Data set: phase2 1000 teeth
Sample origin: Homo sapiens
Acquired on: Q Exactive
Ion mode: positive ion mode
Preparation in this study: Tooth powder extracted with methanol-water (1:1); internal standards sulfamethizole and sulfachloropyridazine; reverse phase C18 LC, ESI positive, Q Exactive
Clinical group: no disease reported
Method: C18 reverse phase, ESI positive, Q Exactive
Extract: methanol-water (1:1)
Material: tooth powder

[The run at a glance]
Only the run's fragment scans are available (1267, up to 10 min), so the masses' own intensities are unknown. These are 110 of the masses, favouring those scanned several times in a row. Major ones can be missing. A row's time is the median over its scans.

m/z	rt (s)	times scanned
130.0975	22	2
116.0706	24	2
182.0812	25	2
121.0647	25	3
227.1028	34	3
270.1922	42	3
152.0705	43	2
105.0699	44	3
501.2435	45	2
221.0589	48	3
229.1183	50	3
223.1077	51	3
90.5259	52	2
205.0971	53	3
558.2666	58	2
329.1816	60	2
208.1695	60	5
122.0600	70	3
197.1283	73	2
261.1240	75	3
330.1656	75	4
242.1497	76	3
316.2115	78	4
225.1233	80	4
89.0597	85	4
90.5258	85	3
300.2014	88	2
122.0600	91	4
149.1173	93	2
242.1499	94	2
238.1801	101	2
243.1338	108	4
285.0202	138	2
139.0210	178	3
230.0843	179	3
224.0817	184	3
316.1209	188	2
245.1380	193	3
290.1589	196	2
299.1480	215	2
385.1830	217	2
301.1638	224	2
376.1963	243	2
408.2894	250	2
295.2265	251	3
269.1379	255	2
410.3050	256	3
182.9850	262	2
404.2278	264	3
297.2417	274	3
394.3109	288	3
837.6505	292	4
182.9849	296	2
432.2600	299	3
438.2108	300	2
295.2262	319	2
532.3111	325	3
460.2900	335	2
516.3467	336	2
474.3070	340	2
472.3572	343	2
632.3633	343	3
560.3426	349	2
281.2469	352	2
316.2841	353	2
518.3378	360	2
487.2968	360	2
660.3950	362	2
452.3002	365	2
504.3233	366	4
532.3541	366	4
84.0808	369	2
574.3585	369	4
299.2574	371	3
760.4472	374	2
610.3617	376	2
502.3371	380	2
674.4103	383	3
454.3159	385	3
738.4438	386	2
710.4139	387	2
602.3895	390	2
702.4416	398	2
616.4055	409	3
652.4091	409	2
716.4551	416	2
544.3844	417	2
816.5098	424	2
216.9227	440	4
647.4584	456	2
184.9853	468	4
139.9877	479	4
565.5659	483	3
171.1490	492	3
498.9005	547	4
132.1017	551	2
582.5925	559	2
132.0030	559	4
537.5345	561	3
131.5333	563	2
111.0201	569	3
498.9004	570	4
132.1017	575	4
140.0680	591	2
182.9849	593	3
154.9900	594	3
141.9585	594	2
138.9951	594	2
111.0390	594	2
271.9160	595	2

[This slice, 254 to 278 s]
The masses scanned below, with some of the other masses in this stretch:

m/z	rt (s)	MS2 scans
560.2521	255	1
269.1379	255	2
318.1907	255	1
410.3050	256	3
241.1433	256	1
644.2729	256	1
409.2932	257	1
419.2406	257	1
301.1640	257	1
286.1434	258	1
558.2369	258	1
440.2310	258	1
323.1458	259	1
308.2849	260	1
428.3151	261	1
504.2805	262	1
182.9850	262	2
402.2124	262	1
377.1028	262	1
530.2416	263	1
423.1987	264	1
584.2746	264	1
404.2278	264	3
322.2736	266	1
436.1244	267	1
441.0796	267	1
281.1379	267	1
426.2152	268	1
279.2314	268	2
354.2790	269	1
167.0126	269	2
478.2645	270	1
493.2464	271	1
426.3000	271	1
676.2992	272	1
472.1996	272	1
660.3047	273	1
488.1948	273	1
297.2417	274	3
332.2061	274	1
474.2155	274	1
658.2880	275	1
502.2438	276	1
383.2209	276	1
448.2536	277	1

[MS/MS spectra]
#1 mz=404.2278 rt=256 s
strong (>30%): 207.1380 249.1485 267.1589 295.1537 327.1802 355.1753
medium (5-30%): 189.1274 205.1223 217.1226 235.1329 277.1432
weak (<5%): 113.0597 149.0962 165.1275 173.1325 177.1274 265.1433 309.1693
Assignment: Ion C19H34NO8+, likely [M+NH4]+ of C19H30O8; structure open.
Annotated peaks:
- 355.1753 C18H27O7+
- 327.1802 C17H27O6+ loss of C2H7NO2
- 295.1537 C16H23O5+
- 277.1432 C16H21O4+
- 267.1589 C15H23O4+
- 217.1226 C14H17O2+
- 207.1380 C13H19O2+
- 205.1223 C13H17O2+
- 189.1274 C13H17O+
- 173.1325 C13H17+
- 165.1275 C11H17O+
- 149.0962 C10H13O+

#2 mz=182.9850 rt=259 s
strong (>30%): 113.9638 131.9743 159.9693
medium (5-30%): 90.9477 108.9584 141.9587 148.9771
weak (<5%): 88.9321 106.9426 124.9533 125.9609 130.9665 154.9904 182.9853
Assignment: Probably not a sample metabolite as such: iron adduct ion, FeC5H7N2O2+.

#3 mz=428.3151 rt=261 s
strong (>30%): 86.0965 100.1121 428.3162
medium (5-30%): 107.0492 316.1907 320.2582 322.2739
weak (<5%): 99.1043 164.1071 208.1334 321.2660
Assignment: Ion C27H42NO3+, likely [M]+ of C27H42NO3; structure open.
Annotated peaks:
- 428.3162 precursor
- 322.2739 C20H36NO2+
- 321.2660 C20H35NO2+•
- 320.2582 C20H34NO2+
- 316.1907 C19H26NO3+
- 208.1334 C12H18NO2+
- 164.1071 C10H14NO+
- 107.0492 C7H7O+
- 100.1121 C6H14N+
- 86.0965 C5H12N+

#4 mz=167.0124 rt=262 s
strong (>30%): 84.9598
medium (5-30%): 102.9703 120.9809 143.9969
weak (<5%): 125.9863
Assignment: Reads as inorganic or metal-containing ion.

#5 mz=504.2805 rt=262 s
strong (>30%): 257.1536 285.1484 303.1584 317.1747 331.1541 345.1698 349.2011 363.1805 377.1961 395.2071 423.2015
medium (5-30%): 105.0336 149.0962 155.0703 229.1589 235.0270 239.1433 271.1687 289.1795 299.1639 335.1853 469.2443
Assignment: Precursor loses H2O + NH3 to 469.2443. Low-mass fragments fit 155.0703 C8H11O3+, 149.0962 C10H13O+.

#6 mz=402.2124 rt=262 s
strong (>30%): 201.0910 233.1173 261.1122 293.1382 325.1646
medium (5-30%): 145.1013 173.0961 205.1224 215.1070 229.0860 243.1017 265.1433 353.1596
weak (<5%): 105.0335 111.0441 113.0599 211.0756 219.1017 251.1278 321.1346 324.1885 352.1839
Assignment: Ion C19H32NO8+, likely [M+NH4]+ of C19H28O8; structure open.
Annotated peaks:
- 353.1596 C18H25O7+
- 325.1646 C17H25O6+ loss of C2H7NO2
- 321.1346 C17H21O6+
- 293.1382 C16H21O5+
- 265.1433 C15H21O4+
- 251.1278 C14H19O4+
- 219.1017 C13H15O3+
- 215.1070 C14H15O2+
- 211.0756 C14H11O2+
- 205.1224 C13H17O2+
- 201.0910 C13H13O2+
- 173.0961 C12H13O+
- 145.1013 C11H13+
- 113.0599 C6H9O2+

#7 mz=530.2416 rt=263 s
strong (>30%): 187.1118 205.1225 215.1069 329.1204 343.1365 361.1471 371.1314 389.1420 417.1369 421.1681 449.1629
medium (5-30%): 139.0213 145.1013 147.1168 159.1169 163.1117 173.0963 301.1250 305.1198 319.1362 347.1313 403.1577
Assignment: Low-mass fragments fit 163.1117 C11H15O+, 159.1169 C12H15+, 147.1168 C11H15+, 145.1013 C11H13+.

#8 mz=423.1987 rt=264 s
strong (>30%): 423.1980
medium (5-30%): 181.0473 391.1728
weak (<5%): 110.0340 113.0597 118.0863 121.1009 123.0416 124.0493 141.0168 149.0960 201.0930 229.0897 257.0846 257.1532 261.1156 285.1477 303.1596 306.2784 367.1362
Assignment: Ion formula probably C20H32NaO8+.
Annotated peaks:
- 423.1980 precursor
- 391.1728 C19H28NaO7+ loss of CH4O
- 367.1362 C16H24NaO8+ loss of C4H8
- 303.1596 C18H23O4+
- 285.1477 C18H21O3+
- 257.1532 C17H21O2+
- 181.0473 C7H10NaO4+
- 149.0960 C10H13O+
- 141.0168 C4H6NaO4+
- 123.0416 C5H8NaO2+
- 121.1009 C9H13+
- 113.0597 C6H9O2+

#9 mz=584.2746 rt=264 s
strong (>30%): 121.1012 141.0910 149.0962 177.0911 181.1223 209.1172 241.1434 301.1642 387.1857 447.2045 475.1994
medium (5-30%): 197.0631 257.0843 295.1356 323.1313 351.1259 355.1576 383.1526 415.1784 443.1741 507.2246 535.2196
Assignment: Candidate ion formulas, none certain: C34H38N3O6+ 0.17. Low-mass fragments fit 149.0962 C10H13O+, 141.0910 C8H13O2+, 121.1012 C9H13+.

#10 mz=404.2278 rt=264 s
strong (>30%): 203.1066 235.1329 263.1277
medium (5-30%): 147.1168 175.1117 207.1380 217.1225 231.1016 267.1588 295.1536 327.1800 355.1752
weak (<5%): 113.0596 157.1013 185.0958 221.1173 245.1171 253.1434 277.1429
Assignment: Ion C19H34NO8+, likely [M+NH4]+ of C19H30O8; structure open.
Annotated peaks:
- 355.1752 C18H27O7+
- 327.1800 C17H27O6+ loss of C2H7NO2
- 295.1536 C16H23O5+
- 267.1588 C15H23O4+
- 217.1225 C14H17O2+
- 207.1380 C13H19O2+
- 203.1066 C13H15O2+
- 175.1117 C12H15O+
- 147.1168 C11H15+

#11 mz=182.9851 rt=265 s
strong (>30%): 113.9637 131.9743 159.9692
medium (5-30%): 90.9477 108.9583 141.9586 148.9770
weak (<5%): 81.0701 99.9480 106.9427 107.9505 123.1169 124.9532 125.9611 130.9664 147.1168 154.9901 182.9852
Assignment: Reads as inorganic or metal-containing ion.

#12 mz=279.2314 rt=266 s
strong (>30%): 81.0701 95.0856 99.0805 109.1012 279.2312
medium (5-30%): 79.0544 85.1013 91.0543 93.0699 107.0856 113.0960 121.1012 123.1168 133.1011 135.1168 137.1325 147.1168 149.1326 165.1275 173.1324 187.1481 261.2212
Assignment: Composition C18H31O2+; not identified further. Class: Fatty Acyls.
Annotated peaks:
- 279.2312 precursor
- 261.2212 C18H29O+ loss of H2O
- 165.1275 C11H17O+
- 149.1326 C11H17+
- 147.1168 C11H15+
- 137.1325 C10H17+
- 135.1168 C10H15+
- 133.1011 C10H13+
- 123.1168 C9H15+
- 121.1012 C9H13+
- 113.0960 C7H13O+
- 109.1012 C8H13+
- 107.0856 C8H11+
- 99.0805 C6H11O+
- 95.0856 C7H11+
- 93.0699 C7H9+
- 91.0543 C7H7+
- 85.1013 C6H13+
- 81.0701 C6H9+
- 79.0544 C6H7+

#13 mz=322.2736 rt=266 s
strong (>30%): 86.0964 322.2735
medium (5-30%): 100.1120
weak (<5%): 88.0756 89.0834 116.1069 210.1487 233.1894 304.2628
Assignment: Ion C20H36NO2+, likely [M+H]+ of C20H35NO2; structure open. Class: Benzene and substituted derivatives.
Annotated peaks:
- 322.2735 precursor
- 210.1487 C12H20NO2+
- 116.1069 C6H14NO+
- 100.1120 C6H14N+
- 86.0964 C5H12N+
Chance of each structure for C20H35NO2 [M+H]+:
- CC[N+]([O-])(CC)CCOc1ccc(C(C)(C)CC(C)(C)C)cc1 (in silico), p=0.22
- none of these, p=0.78

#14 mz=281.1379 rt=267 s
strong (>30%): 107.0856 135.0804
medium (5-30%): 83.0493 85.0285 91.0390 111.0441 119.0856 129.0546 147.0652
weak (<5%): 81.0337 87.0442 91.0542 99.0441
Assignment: Composition C15H21O5+; not identified further.
Annotated peaks:
- 147.0652 C6H11O4+
- 135.0804 C9H11O+
- 129.0546 C6H9O3+
- 119.0856 C9H11+
- 111.0441 C6H7O2+
- 107.0856 C8H11+
- 91.0390 C3H7O3+
- 85.0285 C4H5O2+
- 83.0493 C5H7O+
- 81.0337 C5H5O+
Chance of each structure for C15H22O6 [M+H-H2O]+:
- Cc1ccc(C2OC(CO)C(O)C(C(O)CO)O2)cc1C, p=0.09
- Cc1ccc(C2OCC(O)C(C(O)C(O)CO)O2)c(C)c1, p=0.05
- none of these, p=0.86

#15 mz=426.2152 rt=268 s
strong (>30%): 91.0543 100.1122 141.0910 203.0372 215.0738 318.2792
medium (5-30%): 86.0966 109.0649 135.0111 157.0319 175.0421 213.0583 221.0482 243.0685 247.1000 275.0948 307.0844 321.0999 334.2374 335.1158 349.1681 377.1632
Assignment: Low-mass fragments fit 141.0910 C8H13O2+, 109.0649 C7H9O+, 100.1122 C6H14N+, 91.0543 C7H7+, 86.0966 C5H12N+. Commonly read as 91.0543 (benzyl or tropylium), 86.0966 (leucine or isoleucine immonium), though other structures fit.

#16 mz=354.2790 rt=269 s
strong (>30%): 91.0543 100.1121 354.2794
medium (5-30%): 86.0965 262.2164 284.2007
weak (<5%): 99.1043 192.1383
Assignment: Composition C24H36NO+; not identified further.
Annotated peaks:
- 354.2794 precursor
- 284.2007 C19H26NO+ loss of C5H10
- 262.2164 C17H28NO+ loss of C7H8
- 192.1383 C12H18NO+
- 100.1121 C6H14N+
- 91.0543 C7H7+
- 86.0965 C5H12N+
Chance of each structure:
- 3-(dibutylamino)-2-methyl-1,1-diphenylpropan-1-ol, CCCCN(CCCC)CC(C)C(O)(c1ccccc1)c1ccccc1 as [M+H]+, p=0.14
- CC(C)CCN1CCC2CC(=O)C(Cc3ccccc3)C3CCCC1C23 as [M+H]+, p=0.04
- dibutyl-(3-hydroxy-3,3-diphenylpropyl)-methylazanium, CCCC[N+](C)(CCCC)CCC(O)(c1ccccc1)c1ccccc1 as [M]+, p=0.04
- 4-(dibutylamino)-1,1-diphenylbutan-1-ol, CCCCN(CCCC)CCCC(O)(c1ccccc1)c1ccccc1 as [M+H]+, p=0.04
- none of these, p=0.74

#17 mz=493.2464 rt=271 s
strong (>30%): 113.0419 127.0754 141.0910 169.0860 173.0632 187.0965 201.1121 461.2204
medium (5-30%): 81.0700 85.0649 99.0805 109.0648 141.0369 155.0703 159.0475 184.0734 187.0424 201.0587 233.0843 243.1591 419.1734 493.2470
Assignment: Candidate ion formulas, none certain: C23H41O9S+ 0.16. Precursor loses CH4O to 461.2204. Low-mass fragments fit 155.0703 C8H11O3+, 141.0910 C8H13O2+, 127.0754 C7H11O2+, 109.0648 C7H9O+, 99.0805 C6H11O+, 85.0649 C5H9O+, 81.0700 C6H9+.

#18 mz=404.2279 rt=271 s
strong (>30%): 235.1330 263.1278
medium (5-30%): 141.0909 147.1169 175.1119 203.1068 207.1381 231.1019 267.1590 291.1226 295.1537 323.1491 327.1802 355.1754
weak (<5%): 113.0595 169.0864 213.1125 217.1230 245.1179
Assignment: Ion C19H34NO8+, likely [M+NH4]+ of C19H30O8; structure open.
Annotated peaks:
- 355.1754 C18H27O7+
- 327.1802 C17H27O6+ loss of C2H7NO2
- 323.1491 C17H23O6+
- 295.1537 C16H23O5+
- 291.1226 C16H19O5+
- 267.1590 C15H23O4+
- 207.1381 C13H19O2+
- 203.1068 C13H15O2+
- 175.1119 C12H15O+
- 147.1169 C11H15+
- 141.0909 C8H13O2+

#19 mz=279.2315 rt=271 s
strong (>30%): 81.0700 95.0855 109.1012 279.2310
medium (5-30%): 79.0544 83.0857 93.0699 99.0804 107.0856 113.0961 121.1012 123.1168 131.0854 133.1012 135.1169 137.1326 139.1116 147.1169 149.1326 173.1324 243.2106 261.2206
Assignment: Composition C18H31O2+; not identified further. Class: Fatty Acyls.
Annotated peaks:
- 279.2310 precursor
- 261.2206 C18H29O+ loss of H2O
- 243.2106 C18H27+ loss of 2 H2O
- 149.1326 C11H17+
- 147.1169 C11H15+
- 139.1116 C9H15O+
- 137.1326 C10H17+
- 135.1169 C10H15+
- 133.1012 C10H13+
- 131.0854 C10H11+
- 123.1168 C9H15+
- 121.1012 C9H13+
- 113.0961 C7H13O+
- 109.1012 C8H13+
- 107.0856 C8H11+
- 99.0804 C6H11O+
- 95.0855 C7H11+
- 93.0699 C7H9+
- 83.0857 C6H11+
- 81.0700 C6H9+
- 79.0544 C6H7+

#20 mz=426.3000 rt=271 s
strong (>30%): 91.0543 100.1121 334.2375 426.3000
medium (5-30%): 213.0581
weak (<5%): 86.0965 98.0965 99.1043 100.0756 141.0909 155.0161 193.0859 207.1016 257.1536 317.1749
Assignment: Composition C27H40NO3+; not identified further.
Annotated peaks:
- 426.3000 precursor
- 334.2375 C20H32NO3+ loss of C7H8
- 257.1536 C17H21O2+
- 193.0859 C11H13O3+
- 100.1121 C6H14N+
- 91.0543 C7H7+
- 86.0965 C5H12N+

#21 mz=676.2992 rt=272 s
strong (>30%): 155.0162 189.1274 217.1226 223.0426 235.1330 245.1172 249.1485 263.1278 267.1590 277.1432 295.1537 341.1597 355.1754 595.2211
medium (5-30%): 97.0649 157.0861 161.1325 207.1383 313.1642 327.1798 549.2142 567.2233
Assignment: Low-mass fragments fit 161.1325 C12H17+, 157.0861 C8H13O3+, 97.0649 C6H9O+.

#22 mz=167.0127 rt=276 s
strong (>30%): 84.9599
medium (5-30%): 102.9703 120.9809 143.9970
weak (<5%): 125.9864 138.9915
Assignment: Reads as inorganic or metal-containing ion.

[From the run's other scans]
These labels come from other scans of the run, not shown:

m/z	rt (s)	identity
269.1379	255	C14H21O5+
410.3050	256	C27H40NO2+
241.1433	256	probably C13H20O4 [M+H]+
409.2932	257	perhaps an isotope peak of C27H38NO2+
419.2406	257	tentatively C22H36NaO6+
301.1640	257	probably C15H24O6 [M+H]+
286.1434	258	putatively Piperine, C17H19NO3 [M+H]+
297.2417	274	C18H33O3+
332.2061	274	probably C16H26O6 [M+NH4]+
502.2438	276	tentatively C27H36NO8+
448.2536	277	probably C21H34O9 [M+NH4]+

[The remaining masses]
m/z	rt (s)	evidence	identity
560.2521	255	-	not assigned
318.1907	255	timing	probably [M+NH4]+ of the molecule that gives 301.1640 (C15H24O6)
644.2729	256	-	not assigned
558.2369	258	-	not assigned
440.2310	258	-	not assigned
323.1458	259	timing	probably [M+Na]+ of the molecule that gives 301.1640 (C15H24O6)
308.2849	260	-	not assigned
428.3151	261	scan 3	probably C27H42NO3 [M]+
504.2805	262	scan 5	not assigned
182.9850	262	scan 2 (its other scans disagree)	probably an iron adduct ion
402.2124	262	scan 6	probably C19H28O8 [M+NH4]+
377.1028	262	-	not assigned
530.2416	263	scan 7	not assigned
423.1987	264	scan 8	tentatively C20H32NaO8+
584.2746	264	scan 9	not assigned
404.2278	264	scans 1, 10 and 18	probably C19H30O8 [M+NH4]+
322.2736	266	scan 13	probably C20H35NO2 [M+H]+
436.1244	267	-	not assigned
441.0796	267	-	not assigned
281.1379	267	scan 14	C15H21O5+
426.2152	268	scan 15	not assigned
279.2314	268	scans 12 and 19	C18H31O2+
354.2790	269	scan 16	C24H36NO+
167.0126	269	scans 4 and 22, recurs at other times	probably an inorganic or metal-containing ion (perhaps background, or a peak's tail)
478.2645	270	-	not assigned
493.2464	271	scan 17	not assigned
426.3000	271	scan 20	C27H40NO3+
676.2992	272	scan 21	not assigned
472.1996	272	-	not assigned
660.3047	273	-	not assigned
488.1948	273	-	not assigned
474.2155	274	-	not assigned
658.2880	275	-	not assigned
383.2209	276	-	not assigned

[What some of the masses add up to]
- At 257 s, 3 masses probably come from one molecule, C15H24O6: 301.1640 [M+H]+, 323.1458 [M+Na]+ and 318.1907 [M+NH4]+.